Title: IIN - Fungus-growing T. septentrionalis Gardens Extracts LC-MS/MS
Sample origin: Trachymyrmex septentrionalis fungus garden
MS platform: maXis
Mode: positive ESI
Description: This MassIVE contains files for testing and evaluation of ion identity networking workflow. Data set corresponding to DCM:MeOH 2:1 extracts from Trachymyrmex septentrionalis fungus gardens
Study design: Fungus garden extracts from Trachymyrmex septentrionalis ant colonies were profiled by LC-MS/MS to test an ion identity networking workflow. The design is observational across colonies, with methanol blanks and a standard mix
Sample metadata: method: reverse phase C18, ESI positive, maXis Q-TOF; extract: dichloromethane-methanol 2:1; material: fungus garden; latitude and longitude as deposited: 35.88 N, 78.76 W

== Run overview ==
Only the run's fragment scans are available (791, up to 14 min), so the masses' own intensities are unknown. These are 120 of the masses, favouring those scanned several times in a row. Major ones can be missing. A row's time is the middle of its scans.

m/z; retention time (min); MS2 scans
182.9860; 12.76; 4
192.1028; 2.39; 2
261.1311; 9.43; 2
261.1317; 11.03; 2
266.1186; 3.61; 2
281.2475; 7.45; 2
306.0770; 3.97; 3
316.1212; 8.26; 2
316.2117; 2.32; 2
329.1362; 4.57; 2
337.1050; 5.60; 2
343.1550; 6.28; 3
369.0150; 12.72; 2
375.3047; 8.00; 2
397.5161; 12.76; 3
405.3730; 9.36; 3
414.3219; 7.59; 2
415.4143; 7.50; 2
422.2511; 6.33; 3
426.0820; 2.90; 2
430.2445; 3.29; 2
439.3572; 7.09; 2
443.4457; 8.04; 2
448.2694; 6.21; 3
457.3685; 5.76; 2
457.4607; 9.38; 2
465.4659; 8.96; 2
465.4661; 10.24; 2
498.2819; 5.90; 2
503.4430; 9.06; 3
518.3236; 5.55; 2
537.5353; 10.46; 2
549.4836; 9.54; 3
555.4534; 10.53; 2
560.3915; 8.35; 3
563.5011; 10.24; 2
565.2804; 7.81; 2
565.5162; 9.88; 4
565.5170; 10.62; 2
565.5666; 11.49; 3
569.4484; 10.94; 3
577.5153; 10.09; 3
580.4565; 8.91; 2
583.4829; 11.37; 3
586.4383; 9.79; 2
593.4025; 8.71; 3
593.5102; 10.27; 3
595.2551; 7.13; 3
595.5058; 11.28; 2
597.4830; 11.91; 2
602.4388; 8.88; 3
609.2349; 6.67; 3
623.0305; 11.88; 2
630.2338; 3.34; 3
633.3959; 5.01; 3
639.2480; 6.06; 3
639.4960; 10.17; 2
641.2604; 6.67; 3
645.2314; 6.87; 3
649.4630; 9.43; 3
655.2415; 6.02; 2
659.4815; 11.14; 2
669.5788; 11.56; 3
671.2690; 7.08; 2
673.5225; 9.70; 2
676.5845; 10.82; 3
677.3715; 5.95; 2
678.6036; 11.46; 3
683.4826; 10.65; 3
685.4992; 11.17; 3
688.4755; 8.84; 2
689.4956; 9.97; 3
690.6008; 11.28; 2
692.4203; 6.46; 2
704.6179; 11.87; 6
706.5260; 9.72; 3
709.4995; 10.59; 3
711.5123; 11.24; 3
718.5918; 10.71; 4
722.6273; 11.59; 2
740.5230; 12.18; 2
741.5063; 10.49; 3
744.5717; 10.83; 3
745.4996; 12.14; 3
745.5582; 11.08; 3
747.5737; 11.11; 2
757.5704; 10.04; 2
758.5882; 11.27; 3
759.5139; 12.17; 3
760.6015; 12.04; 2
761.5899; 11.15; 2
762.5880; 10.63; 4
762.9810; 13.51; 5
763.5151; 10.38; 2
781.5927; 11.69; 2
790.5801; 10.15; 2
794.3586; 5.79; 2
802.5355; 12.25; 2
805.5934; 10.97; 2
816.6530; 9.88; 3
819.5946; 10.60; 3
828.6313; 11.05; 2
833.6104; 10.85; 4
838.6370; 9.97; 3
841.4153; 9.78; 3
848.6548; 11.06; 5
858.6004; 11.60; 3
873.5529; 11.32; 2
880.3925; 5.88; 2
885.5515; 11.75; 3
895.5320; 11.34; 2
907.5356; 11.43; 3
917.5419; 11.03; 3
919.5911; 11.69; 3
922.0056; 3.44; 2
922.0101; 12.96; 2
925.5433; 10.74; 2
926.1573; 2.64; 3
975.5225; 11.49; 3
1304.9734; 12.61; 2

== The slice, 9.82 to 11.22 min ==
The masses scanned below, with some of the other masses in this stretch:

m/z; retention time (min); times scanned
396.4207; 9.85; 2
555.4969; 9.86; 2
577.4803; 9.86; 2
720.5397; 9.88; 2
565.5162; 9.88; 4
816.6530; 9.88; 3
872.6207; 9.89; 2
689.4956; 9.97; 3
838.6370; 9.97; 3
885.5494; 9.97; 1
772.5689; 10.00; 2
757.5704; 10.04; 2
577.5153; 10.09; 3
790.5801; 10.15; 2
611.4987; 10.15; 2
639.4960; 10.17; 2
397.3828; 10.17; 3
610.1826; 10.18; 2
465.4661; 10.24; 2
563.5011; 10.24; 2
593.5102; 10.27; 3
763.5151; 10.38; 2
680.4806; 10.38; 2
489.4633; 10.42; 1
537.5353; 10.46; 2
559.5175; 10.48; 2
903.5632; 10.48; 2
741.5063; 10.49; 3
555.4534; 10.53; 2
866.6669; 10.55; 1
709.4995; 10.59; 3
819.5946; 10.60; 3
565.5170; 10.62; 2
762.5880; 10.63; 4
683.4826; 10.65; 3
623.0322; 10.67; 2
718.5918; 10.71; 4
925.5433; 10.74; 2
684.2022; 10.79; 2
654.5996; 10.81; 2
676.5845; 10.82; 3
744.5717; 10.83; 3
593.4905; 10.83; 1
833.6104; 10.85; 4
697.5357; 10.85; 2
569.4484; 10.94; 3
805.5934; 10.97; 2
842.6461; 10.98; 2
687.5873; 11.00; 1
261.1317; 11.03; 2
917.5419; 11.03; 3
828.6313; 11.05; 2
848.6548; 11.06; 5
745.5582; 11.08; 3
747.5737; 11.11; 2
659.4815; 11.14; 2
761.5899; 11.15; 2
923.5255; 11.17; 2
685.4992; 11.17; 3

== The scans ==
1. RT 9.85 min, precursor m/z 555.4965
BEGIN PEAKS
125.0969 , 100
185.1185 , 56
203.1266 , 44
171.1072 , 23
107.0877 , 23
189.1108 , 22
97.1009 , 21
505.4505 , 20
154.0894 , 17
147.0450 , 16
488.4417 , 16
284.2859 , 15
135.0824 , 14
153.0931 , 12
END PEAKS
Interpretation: Tentative composition C34H67O5+. Confidence 0.63.
Fragment ions: 97.1009: C7H13+ | 125.0969: C8H13O+ | 185.1185: C10H17O3+ | 189.1108: C9H17O4+ | 203.1266: C10H19O4+

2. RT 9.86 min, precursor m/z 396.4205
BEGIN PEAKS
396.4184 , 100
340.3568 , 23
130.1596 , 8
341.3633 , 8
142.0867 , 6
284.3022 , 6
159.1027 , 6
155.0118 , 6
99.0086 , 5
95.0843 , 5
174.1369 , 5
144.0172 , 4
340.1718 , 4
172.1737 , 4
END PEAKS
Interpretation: Tentative composition C26H54NO+.

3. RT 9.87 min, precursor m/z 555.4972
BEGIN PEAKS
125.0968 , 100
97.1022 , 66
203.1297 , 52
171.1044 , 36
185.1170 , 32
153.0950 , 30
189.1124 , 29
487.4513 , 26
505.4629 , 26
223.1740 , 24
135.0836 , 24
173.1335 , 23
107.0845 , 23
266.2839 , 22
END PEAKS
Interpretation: Tentative composition C34H67O5+.

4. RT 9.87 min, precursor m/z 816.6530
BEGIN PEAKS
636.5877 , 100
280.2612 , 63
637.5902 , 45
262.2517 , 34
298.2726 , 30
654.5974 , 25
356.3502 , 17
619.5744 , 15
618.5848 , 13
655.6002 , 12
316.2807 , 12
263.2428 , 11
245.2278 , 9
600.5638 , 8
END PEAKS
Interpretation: A weak lead: HexCer 40:1;O4, C46H89NO10, [M+H]+. Confidence 0.64.
Fragment ions: 245.2278: C18H29+ | 262.2517: C18H32N+ | 280.2612: C18H34NO+ | 298.2726: C18H36NO2+ | 356.3502: C22H46NO2+ | 618.5848: C40H76NO3+ loss of C6H14O7 | 636.5877: C40H78NO4+ loss of C6H12O6 | 654.5974: C40H80NO5+ loss of C6H10O5 | 655.6002: C44H79O3+

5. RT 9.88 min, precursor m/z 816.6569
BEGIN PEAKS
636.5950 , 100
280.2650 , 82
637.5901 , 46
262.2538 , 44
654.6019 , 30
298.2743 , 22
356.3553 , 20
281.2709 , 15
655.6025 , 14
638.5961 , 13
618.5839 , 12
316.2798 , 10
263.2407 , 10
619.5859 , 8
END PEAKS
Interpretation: A weak lead: HexCer 40:1;O4, C46H89NO10, [M+H]+. Confidence 0.66.
Fragment ions: 262.2538: C18H32N+ | 280.2650: C18H34NO+ | 298.2743: C18H36NO2+ | 618.5839: C40H76NO3+ loss of C6H14O7 | 619.5859: C44H75O+ | 636.5950: C40H78NO4+ loss of C6H12O6 | 637.5901: C44H77O2+ | 654.6019: C40H80NO5+ loss of C6H10O5

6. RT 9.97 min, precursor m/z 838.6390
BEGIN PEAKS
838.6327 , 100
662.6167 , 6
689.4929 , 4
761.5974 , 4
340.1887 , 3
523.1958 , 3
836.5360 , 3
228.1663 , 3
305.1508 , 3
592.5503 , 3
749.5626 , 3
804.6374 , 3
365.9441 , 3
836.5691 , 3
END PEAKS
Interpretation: Tentative composition C46H89NNaO10+. This ion alone may not settle the call.

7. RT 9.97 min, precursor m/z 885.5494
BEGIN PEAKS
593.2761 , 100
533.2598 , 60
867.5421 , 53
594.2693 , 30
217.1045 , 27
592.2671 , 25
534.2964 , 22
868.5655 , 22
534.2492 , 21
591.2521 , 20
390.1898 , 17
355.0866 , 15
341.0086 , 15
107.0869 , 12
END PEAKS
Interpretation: Mass differences fit H2O to 867.5421. No formula scored well. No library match.

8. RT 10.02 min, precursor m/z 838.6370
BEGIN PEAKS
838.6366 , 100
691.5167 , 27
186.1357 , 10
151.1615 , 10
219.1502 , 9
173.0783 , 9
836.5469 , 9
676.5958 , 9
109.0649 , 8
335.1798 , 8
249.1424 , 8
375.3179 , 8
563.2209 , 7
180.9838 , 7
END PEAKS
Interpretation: A weak lead: HexCer 40:1;O4, C46H89NO10, [M+Na]+. This ion alone may not settle the call. Confidence 0.66.
Fragment ions: 109.0649: C7H9O+ | 173.0783: C6H14NaO4+ | 691.5167: C39H72NaO8+ loss of C7H17NO2 | 838.6366: C46H89NNaO10+ precursor

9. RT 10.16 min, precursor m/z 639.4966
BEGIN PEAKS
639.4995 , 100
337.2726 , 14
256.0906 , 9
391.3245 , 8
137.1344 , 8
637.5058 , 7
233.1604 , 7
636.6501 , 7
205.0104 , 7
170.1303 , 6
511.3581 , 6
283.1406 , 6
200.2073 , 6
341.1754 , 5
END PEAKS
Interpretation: No formula scored well. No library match.

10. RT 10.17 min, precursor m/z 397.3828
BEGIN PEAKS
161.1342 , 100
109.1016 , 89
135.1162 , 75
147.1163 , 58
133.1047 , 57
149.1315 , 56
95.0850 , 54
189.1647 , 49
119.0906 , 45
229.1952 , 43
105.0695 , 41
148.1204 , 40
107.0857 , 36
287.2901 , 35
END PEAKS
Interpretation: Tentative composition C29H49+.

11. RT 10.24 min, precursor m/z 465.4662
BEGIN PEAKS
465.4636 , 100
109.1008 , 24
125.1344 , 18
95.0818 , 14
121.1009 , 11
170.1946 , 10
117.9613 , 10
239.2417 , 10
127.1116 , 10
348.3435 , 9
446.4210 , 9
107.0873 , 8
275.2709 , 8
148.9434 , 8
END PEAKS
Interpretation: Low-mass fragments fit 121.1009 C9H13+, 109.1008 C8H13+. No formula scored well. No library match.

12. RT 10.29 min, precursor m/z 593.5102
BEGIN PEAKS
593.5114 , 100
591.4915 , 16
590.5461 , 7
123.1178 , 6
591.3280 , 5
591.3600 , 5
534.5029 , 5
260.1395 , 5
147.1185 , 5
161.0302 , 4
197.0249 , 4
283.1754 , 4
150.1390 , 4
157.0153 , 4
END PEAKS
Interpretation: Low-mass fragments fit 123.1178 C9H15+. No formula scored well. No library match.

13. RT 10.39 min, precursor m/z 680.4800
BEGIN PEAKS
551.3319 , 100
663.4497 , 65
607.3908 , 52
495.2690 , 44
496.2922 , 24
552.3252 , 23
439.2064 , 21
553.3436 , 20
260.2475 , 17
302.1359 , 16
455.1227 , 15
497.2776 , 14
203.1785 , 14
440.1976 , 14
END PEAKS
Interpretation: Tentative composition C42H67NO4P+. Confidence 0.72. Class: Organic phosphoric acids and derivatives.
Fragment ions: 203.1785: C15H23+ | 439.2064: C26H32O4P+ | 440.1976: C25H31NO4P+ | 495.2690: C30H40O4P+ loss of C12H27N | 497.2776: C30H42O4P+ loss of C12H25N | 551.3319: C34H48O4P+ loss of C8H19N | 552.3252: C33H47NO4P+ loss of C9H20 | 553.3436: C34H50O4P+ loss of C8H17N | 607.3908: C38H56O4P+ loss of C4H11N | 663.4497: C42H64O4P+ loss of NH3

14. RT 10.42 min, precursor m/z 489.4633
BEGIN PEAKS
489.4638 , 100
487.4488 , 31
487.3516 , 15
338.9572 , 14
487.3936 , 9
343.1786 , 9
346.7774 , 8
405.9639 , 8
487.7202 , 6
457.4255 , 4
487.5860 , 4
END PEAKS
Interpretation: Tentative composition C31H62NaO2+. This ion alone may not settle the call.

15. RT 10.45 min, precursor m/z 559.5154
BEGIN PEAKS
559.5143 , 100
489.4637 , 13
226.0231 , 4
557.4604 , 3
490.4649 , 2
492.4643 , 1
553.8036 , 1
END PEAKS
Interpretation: [M+Na]+ of C34H68N2O2; a weak lead is N-[2-(hexadecanoylamino)ethyl]hexadecanamide, CCCCCCCCCCCCCCCC(=O)NCCNC(=O)CCCCCCCCCCCCCCC or something close to it. Confidence 0.62. Class: Fatty Acyls. This ion alone may not settle the call.

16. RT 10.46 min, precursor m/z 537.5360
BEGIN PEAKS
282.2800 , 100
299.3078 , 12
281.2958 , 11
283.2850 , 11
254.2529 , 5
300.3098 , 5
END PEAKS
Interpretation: Comes out with scan 15, and together they fit one molecule, C34H68N2O2, as [M+Na]+ there and [M+H]+ here. [M+H]+ of C34H68N2O2; a weak lead is N-[2-(hexadecanoylamino)ethyl]hexadecanamide, CCCCCCCCCCCCCCCC(=O)NCCNC(=O)CCCCCCCCCCCCCCC or something close to it. Confidence 0.65. Class: Fatty Acyls.
Fragment ions: 281.2958: C18H37N2+ | 282.2800: C18H36NO+ | 299.3078: C18H39N2O+

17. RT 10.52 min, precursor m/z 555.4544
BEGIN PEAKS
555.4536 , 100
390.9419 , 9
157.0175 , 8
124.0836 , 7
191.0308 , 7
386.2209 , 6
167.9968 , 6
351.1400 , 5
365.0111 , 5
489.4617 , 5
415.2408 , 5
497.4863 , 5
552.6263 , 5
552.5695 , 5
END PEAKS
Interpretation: Tentative composition C31H65NaO4P+. This scan alone may not settle the call.

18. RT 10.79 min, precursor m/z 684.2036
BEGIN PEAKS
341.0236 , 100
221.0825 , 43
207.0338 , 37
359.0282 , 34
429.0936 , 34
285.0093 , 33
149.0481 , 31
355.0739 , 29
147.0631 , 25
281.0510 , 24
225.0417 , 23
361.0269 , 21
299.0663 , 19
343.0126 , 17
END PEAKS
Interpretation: Likely siloxane background ion. Confidence 0.95.

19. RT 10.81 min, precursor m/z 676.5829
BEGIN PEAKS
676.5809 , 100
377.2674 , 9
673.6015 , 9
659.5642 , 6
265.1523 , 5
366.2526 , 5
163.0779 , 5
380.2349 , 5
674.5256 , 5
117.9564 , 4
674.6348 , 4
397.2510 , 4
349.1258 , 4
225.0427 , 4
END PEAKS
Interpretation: Tentative composition C40H79NNaO5+. This ion alone may not settle the call.

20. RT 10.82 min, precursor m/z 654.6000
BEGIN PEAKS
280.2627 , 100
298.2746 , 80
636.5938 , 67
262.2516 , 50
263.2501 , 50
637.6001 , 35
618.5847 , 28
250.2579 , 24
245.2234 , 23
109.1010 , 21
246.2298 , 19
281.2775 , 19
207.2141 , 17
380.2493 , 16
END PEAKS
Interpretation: A weak lead: Cer 40:1;O4, C40H79NO5, [M+H]+. Confidence 0.58.
Fragment ions: 109.1010: C8H13+ | 262.2516: C18H32N+ | 280.2627: C18H34NO+ | 298.2746: C18H36NO2+ | 618.5847: C40H76NO3+ loss of 2 H2O | 636.5938: C40H78NO4+ loss of H2O

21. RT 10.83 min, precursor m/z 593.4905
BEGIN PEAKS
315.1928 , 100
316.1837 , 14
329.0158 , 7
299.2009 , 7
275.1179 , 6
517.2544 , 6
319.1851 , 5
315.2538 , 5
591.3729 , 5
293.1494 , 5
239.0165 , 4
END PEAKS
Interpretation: Tentative formulas, best first: C32H69N2O5S+, score 0.09. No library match.

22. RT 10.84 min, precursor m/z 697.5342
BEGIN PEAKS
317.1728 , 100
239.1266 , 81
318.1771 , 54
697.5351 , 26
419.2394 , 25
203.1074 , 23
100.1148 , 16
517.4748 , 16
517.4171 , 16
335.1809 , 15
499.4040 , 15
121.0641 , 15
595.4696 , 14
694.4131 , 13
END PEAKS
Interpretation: Mass differences fit C6H12O6 to 517.4748. Tentative formulas, best first: C39H73N2O8+, score 0.12. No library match.

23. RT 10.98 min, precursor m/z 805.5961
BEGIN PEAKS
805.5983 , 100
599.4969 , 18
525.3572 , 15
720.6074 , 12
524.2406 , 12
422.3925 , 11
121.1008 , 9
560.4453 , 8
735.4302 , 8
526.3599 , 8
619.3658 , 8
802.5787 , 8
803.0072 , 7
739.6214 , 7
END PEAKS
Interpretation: Low-mass fragments fit 121.1008 C9H13+. No formula scored well. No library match.

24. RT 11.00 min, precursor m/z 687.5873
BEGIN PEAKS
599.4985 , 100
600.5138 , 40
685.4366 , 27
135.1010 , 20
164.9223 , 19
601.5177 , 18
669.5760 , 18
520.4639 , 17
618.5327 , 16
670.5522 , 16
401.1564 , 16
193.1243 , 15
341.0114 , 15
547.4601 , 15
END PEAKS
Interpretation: Mass differences fit H2O to 669.5760. Low-mass fragments fit 135.1010 C6H15O3+. No formula scored well. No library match.

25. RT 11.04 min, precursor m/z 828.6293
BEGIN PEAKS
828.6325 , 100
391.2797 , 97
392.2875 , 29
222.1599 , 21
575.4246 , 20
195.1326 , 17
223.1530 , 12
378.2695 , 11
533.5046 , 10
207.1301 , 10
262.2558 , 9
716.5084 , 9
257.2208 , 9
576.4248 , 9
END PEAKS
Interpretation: No formula scored well. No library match.

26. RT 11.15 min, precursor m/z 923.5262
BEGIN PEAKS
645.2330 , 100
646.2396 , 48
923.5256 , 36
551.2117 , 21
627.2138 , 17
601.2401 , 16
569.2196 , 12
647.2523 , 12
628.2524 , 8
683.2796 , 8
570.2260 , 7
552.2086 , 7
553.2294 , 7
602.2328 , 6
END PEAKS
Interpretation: C55H72N4NaO7+; most likely C55H72N4O7 as [M+Na]+. No structure assigned. Confidence 0.72. Class: Tetrapyrroles and derivatives. This ion alone may not settle the call.
Fragment ions: 551.2117: C31H32N2NaO6+ | 602.2328: C36H32N3O6+ | 627.2138: C36H32N2NaO7+ | 683.2796: C39H40N4NaO6+ | 923.5256: C55H72N4NaO7+ precursor

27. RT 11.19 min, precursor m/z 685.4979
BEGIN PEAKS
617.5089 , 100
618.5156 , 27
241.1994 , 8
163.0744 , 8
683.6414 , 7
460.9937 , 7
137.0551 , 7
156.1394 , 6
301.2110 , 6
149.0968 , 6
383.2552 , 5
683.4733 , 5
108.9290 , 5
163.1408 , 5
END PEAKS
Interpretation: Low-mass fragments fit 156.1394 C9H18NO+, 149.0968 C10H13O+. No formula scored well. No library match.

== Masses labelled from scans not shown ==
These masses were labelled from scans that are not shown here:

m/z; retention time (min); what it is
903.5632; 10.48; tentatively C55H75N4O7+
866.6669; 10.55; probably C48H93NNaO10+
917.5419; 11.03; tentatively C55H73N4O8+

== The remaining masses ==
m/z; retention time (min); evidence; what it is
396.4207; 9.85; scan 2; tentatively C26H54NO+
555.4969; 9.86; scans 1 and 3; tentatively C34H67O5+
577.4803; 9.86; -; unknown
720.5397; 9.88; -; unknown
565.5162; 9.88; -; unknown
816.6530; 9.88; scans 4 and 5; tentatively HexCer 40:1;O4, C46H89NO10 [M+H]+
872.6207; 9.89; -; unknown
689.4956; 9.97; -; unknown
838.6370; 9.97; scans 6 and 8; tentatively HexCer 40:1;O4, C46H89NO10 [M+Na]+
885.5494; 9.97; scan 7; unknown
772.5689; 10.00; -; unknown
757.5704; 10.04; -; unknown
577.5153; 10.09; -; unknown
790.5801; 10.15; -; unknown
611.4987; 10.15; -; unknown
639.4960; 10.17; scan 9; unknown
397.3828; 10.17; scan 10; tentatively C29H49+
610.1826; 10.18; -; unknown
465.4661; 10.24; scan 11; unknown
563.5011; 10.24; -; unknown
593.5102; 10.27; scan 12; unknown
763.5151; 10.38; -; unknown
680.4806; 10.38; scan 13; tentatively C42H67NO4P+
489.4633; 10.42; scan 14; tentatively C31H62NaO2+
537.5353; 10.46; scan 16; tentatively N-[2-(hexadecanoylamino)ethyl]hexadecanamide or an isomer, C34H68N2O2 [M+H]+, usually a lab contaminant
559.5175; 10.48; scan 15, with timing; probably [M+Na]+ of the molecule that gives 537.5353 (tentatively N-[2-(hexadecanoylamino)ethyl]hexadecanamide or an isomer), usually a lab contaminant
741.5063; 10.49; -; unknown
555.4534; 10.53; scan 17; tentatively C31H65NaO4P+
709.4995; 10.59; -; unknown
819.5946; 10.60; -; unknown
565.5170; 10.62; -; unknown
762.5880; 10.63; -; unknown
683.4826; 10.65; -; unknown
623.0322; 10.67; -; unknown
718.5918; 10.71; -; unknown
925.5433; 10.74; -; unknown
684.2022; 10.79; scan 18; probably a siloxane background ion
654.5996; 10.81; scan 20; tentatively Cer 40:1;O4, C40H79NO5 [M+H]+
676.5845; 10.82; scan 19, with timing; probably [M+Na]+ of the molecule that gives 654.5996 (tentatively Cer 40:1;O4)
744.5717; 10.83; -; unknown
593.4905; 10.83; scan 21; unknown
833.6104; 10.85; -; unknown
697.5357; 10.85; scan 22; unknown
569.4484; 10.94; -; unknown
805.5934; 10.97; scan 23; unknown
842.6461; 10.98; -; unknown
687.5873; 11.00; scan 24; unknown
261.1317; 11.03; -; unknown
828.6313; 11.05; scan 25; unknown
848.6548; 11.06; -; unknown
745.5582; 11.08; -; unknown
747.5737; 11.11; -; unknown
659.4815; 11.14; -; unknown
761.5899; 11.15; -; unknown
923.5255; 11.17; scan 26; probably C55H72N4O7 [M+Na]+
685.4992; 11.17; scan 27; unknown

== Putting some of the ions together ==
- At 10.46 min, 2 masses probably come from one molecule, tentatively N-[2-(hexadecanoylamino)ethyl]hexadecanamide or an isomer (C34H68N2O2), usually a lab contaminant: 537.5353 [M+H]+ and 559.5175 [M+Na]+.
- At 10.81 min, 2 masses probably come from one molecule, tentatively Cer 40:1;O4 (C40H79NO5): 654.5996 [M+H]+ and 676.5845 [M+Na]+.